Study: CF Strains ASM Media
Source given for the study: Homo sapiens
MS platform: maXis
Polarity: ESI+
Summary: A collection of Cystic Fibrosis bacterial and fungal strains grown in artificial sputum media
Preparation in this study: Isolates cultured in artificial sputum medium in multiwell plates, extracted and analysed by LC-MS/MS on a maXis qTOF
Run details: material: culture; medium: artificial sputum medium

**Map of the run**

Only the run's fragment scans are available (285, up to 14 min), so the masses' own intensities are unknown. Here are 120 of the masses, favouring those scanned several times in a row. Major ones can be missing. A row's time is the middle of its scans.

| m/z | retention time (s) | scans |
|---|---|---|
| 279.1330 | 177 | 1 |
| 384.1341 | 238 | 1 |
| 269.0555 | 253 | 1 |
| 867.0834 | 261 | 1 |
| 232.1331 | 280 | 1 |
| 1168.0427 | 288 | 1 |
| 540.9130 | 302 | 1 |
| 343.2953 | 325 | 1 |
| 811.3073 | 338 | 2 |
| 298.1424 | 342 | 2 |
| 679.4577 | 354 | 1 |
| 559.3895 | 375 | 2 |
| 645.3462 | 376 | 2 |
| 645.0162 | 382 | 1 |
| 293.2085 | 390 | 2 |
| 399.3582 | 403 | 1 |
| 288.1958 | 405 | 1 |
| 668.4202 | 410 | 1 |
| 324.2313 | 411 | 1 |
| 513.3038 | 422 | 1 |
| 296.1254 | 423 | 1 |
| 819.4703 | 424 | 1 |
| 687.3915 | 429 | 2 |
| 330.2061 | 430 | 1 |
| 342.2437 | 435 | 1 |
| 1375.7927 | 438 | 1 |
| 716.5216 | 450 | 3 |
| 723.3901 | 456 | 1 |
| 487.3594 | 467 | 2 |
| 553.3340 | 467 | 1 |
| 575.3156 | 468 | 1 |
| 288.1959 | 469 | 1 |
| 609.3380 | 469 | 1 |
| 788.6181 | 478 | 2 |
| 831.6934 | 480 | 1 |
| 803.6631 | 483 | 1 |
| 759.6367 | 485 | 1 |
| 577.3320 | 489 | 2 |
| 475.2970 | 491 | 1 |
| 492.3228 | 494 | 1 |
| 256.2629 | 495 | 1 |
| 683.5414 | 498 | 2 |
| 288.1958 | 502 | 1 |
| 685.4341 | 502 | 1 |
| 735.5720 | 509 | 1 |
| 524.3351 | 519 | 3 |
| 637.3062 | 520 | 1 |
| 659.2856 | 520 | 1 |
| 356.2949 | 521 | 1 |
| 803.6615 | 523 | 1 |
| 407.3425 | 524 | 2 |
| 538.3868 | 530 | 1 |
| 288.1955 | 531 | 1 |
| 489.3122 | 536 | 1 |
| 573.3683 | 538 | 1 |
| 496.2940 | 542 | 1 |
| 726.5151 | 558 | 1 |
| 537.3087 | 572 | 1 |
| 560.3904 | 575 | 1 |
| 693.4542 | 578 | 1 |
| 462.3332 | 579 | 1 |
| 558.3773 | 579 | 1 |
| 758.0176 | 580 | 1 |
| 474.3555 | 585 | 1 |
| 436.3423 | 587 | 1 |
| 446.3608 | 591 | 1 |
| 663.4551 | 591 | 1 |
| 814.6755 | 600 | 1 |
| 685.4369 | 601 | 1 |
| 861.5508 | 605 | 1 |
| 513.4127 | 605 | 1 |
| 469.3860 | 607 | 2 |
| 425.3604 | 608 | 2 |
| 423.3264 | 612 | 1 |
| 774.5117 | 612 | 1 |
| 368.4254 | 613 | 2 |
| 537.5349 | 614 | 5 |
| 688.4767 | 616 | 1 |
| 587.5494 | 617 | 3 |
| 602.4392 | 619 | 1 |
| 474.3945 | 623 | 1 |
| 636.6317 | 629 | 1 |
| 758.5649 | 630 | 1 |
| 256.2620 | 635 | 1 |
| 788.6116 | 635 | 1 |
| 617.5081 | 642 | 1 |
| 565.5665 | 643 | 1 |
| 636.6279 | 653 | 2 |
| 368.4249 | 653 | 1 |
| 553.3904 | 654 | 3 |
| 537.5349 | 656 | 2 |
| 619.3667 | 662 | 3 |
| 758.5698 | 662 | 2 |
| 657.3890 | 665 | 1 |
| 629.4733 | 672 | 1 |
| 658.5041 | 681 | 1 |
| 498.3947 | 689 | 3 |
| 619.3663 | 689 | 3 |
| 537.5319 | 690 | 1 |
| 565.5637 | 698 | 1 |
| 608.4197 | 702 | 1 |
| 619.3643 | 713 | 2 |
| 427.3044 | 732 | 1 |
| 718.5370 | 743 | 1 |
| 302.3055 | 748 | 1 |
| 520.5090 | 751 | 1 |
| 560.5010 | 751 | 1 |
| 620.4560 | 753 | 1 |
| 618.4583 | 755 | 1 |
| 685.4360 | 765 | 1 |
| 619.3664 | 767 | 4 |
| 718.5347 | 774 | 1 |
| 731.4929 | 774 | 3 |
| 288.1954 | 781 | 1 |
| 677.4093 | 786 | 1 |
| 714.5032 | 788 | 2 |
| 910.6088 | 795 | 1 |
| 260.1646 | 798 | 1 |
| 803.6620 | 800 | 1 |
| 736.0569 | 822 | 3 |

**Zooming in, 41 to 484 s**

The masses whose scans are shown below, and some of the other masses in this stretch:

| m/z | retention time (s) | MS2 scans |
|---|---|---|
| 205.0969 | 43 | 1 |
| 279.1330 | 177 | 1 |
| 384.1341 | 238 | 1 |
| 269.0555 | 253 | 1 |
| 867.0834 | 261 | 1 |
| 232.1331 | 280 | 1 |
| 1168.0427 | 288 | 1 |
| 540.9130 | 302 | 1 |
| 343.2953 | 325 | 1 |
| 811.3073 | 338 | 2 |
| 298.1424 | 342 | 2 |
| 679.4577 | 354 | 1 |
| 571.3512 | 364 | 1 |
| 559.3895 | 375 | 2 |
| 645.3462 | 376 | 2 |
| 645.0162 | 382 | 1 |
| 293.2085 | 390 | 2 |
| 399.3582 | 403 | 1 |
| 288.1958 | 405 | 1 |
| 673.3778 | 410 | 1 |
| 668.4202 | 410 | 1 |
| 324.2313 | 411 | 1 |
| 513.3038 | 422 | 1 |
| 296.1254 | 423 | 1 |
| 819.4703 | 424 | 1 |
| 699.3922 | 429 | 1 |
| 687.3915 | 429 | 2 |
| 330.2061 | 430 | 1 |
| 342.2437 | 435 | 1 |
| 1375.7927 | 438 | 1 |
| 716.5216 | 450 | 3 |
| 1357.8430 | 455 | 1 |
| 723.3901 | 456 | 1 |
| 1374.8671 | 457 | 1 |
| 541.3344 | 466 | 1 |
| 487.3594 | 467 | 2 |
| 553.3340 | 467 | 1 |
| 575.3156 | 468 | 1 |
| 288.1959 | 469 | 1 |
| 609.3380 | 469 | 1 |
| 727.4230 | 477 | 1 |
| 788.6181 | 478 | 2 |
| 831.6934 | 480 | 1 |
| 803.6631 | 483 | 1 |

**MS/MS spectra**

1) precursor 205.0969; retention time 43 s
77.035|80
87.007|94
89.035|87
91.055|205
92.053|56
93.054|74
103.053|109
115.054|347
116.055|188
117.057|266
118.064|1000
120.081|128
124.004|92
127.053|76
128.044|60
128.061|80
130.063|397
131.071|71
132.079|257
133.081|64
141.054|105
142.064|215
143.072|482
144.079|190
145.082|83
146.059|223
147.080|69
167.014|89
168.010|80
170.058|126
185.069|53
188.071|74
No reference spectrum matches. No confident formula. Small ions: 120.081 C8H10N+, 91.055 C7H7+. Possible markers: 91.055 (benzyl or tropylium).

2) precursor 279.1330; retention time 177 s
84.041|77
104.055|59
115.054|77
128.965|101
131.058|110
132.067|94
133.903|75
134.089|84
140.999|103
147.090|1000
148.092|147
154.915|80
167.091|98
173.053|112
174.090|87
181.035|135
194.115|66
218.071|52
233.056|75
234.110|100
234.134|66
Ion C14H19N2O4+, likely [M+H]+ of C14H18N2O4; structure open. This scan alone may not settle the call. Confidence 0.73.
Fragment ions: m/z 174.090 C11H12NO+; m/z 132.067 C5H10NO3+; m/z 115.054 C9H7+
Candidates for C14H18N2O4 [M+H]+, with the chance of each: alpha-ribazole, Cc1cc2ncn(C3OC(CO)C(O)C3O)c2cc1C: 35%; other: 65%

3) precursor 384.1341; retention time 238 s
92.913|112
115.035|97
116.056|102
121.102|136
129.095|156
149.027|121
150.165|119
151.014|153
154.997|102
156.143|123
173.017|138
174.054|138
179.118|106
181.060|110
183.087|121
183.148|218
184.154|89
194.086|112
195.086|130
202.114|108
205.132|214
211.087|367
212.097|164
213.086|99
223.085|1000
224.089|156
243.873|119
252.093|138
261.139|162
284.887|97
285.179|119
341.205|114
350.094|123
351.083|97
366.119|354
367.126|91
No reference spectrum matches. No confident formula. Mass differences fit C5H8O4 to 252.093. Small ions: 121.102 C9H13+.

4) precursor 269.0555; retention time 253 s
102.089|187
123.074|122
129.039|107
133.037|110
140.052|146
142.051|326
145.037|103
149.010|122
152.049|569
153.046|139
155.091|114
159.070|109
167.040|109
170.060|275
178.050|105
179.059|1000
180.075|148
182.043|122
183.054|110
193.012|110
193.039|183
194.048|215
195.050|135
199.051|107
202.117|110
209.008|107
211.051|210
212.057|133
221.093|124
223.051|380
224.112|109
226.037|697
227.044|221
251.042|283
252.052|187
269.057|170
Ion formula C14H9N2O4+; adduct and structure open.

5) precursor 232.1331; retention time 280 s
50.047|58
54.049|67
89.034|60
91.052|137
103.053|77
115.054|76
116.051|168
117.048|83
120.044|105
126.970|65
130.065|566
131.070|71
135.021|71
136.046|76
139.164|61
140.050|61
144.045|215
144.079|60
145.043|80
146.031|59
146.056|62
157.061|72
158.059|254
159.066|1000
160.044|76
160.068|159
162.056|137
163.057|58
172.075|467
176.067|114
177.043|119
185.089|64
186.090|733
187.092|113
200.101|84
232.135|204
Ion C14H18NO2+, likely [M+H]+ of C14H17NO2; structure open. Confidence 0.85.
Fragment ions: m/z 232.135 C14H18NO2+ precursor; m/z 186.090 C12H12NO+; m/z 172.075 C11H10NO+; m/z 162.056 C9H8NO2+; m/z 158.059 C10H8NO+; m/z 144.045 C9H6NO+; m/z 130.065 C9H8N+; m/z 120.044 C7H6NO+; m/z 116.051 C8H6N+; m/z 115.054 C9H7+; m/z 103.053 C8H7+

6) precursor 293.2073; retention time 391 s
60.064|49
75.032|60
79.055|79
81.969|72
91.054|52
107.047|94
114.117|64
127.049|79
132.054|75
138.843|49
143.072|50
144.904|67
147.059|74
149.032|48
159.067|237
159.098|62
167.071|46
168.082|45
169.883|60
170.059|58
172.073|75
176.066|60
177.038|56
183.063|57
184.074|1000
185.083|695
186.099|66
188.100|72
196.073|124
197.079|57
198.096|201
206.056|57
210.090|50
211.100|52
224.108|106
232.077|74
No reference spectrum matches. No confident formula. Small ions: 91.054 C7H7+, 79.055 C6H7+.

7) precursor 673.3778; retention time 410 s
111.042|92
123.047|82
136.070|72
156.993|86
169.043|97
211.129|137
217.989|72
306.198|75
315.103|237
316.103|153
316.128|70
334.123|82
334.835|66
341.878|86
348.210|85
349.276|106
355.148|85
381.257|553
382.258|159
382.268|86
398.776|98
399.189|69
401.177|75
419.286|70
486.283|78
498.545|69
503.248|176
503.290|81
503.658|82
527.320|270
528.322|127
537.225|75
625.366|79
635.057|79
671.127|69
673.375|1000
Ion formula probably C32H58NaO13+. This scan alone may not settle the call.

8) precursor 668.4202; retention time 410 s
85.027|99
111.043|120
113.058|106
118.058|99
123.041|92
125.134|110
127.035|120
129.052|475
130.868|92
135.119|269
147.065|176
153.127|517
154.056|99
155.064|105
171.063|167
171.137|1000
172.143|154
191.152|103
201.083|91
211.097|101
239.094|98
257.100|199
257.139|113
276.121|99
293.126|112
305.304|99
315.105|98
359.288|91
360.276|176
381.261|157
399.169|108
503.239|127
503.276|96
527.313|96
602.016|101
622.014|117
Ion C32H62NO13+, likely [M+NH4]+ of C32H58O13; structure open. This scan alone may not settle the call. Confidence 0.76.
Fragment ions: m/z 360.276 C19H38NO5+; m/z 276.121 C15H18NO4+; m/z 257.139 C13H21O5+; m/z 257.100 C12H17O6+; m/z 211.097 C11H15O4+; m/z 171.137 C10H19O2+; m/z 153.127 C10H17O+; m/z 147.065 C6H11O4+; m/z 125.134 C9H17+
Candidates for C32H58O13 [M+NH4]+, with the chance of each: CCCCCCCC(CC(=O)O)OC(=O)CC(CCCCCCC)OC1OC(C)C(O)C(OC2OC(C)C(O)C(O)C2O)C1O: 26%; Rha-Rha-C10-C10, CCCCCCCC(CC(=O)O)OC(=O)CC(CCCCCCC)OC1OC(C)C(O)C(O)C1OC1OC(C)C(O)C(O)C1O: 20%; other: 54%

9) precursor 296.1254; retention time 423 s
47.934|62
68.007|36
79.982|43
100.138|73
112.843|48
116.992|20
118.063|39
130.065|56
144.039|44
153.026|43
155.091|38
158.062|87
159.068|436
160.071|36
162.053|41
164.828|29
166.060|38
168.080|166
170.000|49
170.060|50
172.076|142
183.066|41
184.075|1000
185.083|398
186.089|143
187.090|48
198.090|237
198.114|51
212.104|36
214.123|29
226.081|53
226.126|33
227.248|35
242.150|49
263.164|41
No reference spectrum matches. No confident formula. Small ions: 130.065 C9H8N+.

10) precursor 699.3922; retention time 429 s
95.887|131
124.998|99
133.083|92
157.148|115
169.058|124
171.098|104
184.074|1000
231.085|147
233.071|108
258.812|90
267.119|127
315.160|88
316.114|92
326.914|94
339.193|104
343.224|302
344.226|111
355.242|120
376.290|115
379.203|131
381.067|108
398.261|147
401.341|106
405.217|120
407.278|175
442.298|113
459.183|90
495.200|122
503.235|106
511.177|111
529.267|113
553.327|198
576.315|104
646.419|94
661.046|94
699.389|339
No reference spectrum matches. Ranked ion formulas (unconfirmed): C41H52FN4O5+ 0.32.

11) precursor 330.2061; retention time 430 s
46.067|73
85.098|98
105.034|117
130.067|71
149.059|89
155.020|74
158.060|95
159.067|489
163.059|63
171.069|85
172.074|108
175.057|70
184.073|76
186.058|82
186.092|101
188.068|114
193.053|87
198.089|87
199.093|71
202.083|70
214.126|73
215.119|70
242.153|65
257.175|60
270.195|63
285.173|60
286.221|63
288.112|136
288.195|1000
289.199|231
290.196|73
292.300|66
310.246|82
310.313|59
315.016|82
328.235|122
Ion formula probably C20H28NO3+. Confidence 0.83.
Fragment ions: m/z 288.195 C18H26NO2+; m/z 242.153 C16H20NO+; m/z 186.092 C12H12NO+; m/z 172.074 C11H10NO+; m/z 158.060 C10H8NO+; m/z 149.059 C9H9O2+; m/z 105.034 C7H5O+

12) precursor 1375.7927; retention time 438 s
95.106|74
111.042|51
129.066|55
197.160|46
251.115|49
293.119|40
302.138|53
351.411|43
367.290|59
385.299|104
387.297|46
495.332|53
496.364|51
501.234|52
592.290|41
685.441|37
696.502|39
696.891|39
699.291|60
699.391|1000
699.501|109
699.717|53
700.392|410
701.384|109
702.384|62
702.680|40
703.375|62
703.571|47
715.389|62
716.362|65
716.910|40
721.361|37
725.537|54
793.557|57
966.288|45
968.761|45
Ion formula C68H120NaO26+; adduct and structure open. This ion alone may not settle the call. Much of the strong signal is not assigned to this ion.

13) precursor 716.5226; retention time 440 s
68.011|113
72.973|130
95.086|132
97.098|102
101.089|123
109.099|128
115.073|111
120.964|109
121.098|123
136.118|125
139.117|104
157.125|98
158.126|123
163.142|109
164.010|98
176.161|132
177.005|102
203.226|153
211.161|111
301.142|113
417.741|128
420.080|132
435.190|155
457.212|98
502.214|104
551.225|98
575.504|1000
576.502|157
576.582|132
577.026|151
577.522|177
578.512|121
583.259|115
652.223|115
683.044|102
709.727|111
Level 3: PE 34:2 | C39H74NO8P | [M+H]+.
Fragment ions: m/z 578.512 C36H68NO4+; m/z 577.522 C37H69O4+; m/z 576.502 C36H66NO4+; m/z 575.504 C37H67O4+; m/z 164.010 C4H7NO4P+; m/z 95.086 C7H11+

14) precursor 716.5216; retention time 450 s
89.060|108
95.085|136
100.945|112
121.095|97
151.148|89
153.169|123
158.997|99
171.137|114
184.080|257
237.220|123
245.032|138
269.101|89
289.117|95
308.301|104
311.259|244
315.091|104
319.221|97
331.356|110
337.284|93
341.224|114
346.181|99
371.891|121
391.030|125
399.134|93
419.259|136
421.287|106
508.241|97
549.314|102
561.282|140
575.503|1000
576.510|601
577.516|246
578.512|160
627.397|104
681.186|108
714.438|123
[M+H]+ of PE 34:2, C39H74NO8P (rule-based lipid annotation). Sum composition; the individual chains are not resolved.
Fragment ions: m/z 576.510 C33H71NO4P+; m/z 575.503 C37H67O4+; m/z 419.259 C21H40O6P+; m/z 337.284 C18H42O3P+; m/z 311.259 C19H35O3+; m/z 237.220 C16H29O+; m/z 151.148 C11H19+; m/z 95.085 C7H11+

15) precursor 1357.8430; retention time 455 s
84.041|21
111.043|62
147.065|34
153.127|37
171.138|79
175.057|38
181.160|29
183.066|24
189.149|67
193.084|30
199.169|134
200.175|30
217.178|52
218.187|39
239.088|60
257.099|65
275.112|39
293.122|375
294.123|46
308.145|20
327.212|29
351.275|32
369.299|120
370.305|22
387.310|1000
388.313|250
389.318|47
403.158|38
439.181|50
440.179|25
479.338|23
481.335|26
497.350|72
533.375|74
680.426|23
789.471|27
Ion formula probably C68H125O26+. Confidence 0.75.
Fragment ions: m/z 497.350 C28H49O7+; m/z 439.181 C18H31O12+; m/z 387.310 C22H43O5+; m/z 369.299 C22H41O4+; m/z 293.122 C12H21O8+; m/z 239.088 C19H11+; m/z 217.178 C12H25O3+; m/z 199.169 C12H23O2+; m/z 189.149 C10H21O3+; m/z 171.138 C10H19O2+; m/z 111.043 C6H7O2+
Candidates for C34H62O13 [2M+H]+, with the chance of each: CCCCCCCCCC(CC(=O)OC(CCCCCCC)CC(=O)O)OC1OC(C)C(O)C(O)C1OC1OC(C)C(O)C(O)C1O: 10%; CCCCCCCCCC(CC(=O)O)OC(=O)CC(CCCCCCC)OC1OC(C)C(O)C(O)C1OC1OC(C)C(O)C(O)C1O: 7%; other: 83%

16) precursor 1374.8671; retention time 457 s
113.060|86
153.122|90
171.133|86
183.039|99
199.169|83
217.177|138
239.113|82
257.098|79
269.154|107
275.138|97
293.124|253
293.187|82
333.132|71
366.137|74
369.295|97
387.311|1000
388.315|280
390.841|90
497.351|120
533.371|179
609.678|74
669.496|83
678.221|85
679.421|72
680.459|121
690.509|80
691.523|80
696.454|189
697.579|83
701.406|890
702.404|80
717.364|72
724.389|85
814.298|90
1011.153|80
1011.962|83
Ion formula C68H128NO26+; adduct and structure open. This ion alone may not settle the call.

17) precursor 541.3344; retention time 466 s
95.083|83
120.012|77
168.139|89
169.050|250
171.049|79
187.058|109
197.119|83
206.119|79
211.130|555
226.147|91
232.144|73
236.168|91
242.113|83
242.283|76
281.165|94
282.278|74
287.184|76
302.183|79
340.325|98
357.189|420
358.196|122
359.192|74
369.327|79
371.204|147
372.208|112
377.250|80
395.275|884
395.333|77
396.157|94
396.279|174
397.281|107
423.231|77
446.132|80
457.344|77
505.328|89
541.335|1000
Ion formula probably C27H50NaO9+. Confidence 0.82.
Fragment ions: m/z 541.335 C27H50NaO9+ precursor; m/z 397.281 C19H41O8+; m/z 395.275 C21H40NaO5+; m/z 211.130 C10H20NaO3+; m/z 187.058 C6H12NaO5+; m/z 171.049 C4H11O7+; m/z 169.050 C8H9O4+

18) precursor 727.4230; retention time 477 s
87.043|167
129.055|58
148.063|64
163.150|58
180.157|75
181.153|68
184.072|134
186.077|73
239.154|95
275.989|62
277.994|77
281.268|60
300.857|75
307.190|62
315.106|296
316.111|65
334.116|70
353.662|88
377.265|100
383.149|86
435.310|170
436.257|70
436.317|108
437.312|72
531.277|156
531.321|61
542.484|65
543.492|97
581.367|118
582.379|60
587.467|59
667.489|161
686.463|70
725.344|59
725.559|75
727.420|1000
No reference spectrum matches. No confident formula. Mass differences fit C6H10O4 to 581.367. Small ions: 87.043 C4H7O2+.

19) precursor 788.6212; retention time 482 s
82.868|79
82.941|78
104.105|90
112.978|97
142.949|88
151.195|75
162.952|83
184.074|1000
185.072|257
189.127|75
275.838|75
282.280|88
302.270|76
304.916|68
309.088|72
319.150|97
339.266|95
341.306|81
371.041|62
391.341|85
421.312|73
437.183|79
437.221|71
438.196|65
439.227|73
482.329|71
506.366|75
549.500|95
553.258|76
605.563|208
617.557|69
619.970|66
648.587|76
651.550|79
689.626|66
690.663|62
PC 36:1, C44H86NO8P, [M+H]+; phosphatidylcholine by its class-specific fragments. Sum composition; the individual chains are not resolved.
Fragment ions: m/z 651.550 C40H76O4P+; m/z 549.500 C32H70O4P+; m/z 421.312 C29H41O2+; m/z 391.341 C22H47O5+; m/z 341.306 C21H41O3+; m/z 309.088 C15H18O5P+; m/z 302.270 C17H36NO3+; m/z 282.280 C18H36NO+; m/z 189.127 C13H17O+

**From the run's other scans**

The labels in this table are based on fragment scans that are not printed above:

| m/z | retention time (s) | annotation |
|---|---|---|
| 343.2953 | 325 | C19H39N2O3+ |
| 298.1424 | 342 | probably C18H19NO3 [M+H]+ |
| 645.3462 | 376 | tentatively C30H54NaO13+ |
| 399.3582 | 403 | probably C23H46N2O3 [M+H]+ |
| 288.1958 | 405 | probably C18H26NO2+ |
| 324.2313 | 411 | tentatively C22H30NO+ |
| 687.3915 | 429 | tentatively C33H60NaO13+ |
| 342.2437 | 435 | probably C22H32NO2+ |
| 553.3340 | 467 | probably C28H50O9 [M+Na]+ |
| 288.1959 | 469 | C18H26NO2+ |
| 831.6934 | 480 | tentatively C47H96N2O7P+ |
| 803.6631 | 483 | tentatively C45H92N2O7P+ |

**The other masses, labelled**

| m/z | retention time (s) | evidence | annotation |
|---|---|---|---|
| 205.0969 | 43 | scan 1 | unlabelled |
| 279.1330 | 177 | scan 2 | probably C14H18N2O4 [M+H]+ |
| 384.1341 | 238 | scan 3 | unlabelled |
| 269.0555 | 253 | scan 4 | probably C14H9N2O4+ |
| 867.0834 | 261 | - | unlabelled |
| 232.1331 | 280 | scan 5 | probably C14H17NO2 [M+H]+ |
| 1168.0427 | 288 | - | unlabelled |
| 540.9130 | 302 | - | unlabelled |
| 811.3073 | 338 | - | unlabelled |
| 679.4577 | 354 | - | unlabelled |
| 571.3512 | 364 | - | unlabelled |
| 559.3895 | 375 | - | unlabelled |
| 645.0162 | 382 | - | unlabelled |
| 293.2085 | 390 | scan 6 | unlabelled |
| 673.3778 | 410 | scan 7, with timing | probably [M+Na]+ of the molecule that gives 668.4202 (C32H58O13) |
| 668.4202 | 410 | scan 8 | probably C32H58O13 [M+NH4]+ |
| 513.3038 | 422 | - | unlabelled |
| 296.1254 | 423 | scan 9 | unlabelled |
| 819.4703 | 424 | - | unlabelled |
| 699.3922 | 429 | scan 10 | unlabelled |
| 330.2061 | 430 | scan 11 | tentatively C20H28NO3+ |
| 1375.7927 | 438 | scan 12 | probably C68H120NaO26+ (the spectrum may be mixed) |
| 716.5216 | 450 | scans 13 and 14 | PE 34:2, C39H74NO8P [M+H]+ |
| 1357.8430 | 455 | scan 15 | tentatively C68H125O26+ |
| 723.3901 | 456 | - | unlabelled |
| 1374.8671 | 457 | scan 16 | probably C68H128NO26+ |
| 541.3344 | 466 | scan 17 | tentatively C27H50NaO9+ |
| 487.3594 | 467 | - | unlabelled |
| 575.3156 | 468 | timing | probably [M+2Na-H]+ of the molecule that gives 553.3340 (C28H50O9) |
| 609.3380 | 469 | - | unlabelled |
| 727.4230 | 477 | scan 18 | unlabelled |
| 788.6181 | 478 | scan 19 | PC 36:1, C44H86NO8P [M+H]+ |

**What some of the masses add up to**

- At 410 s, 2 masses probably come from one molecule, C32H58O13: 668.4202 [M+NH4]+ and 673.3778 [M+Na]+.
- At 467 s, 2 masses probably come from one molecule, C28H50O9: 553.3340 [M+Na]+ and 575.3156 [M+2Na-H]+.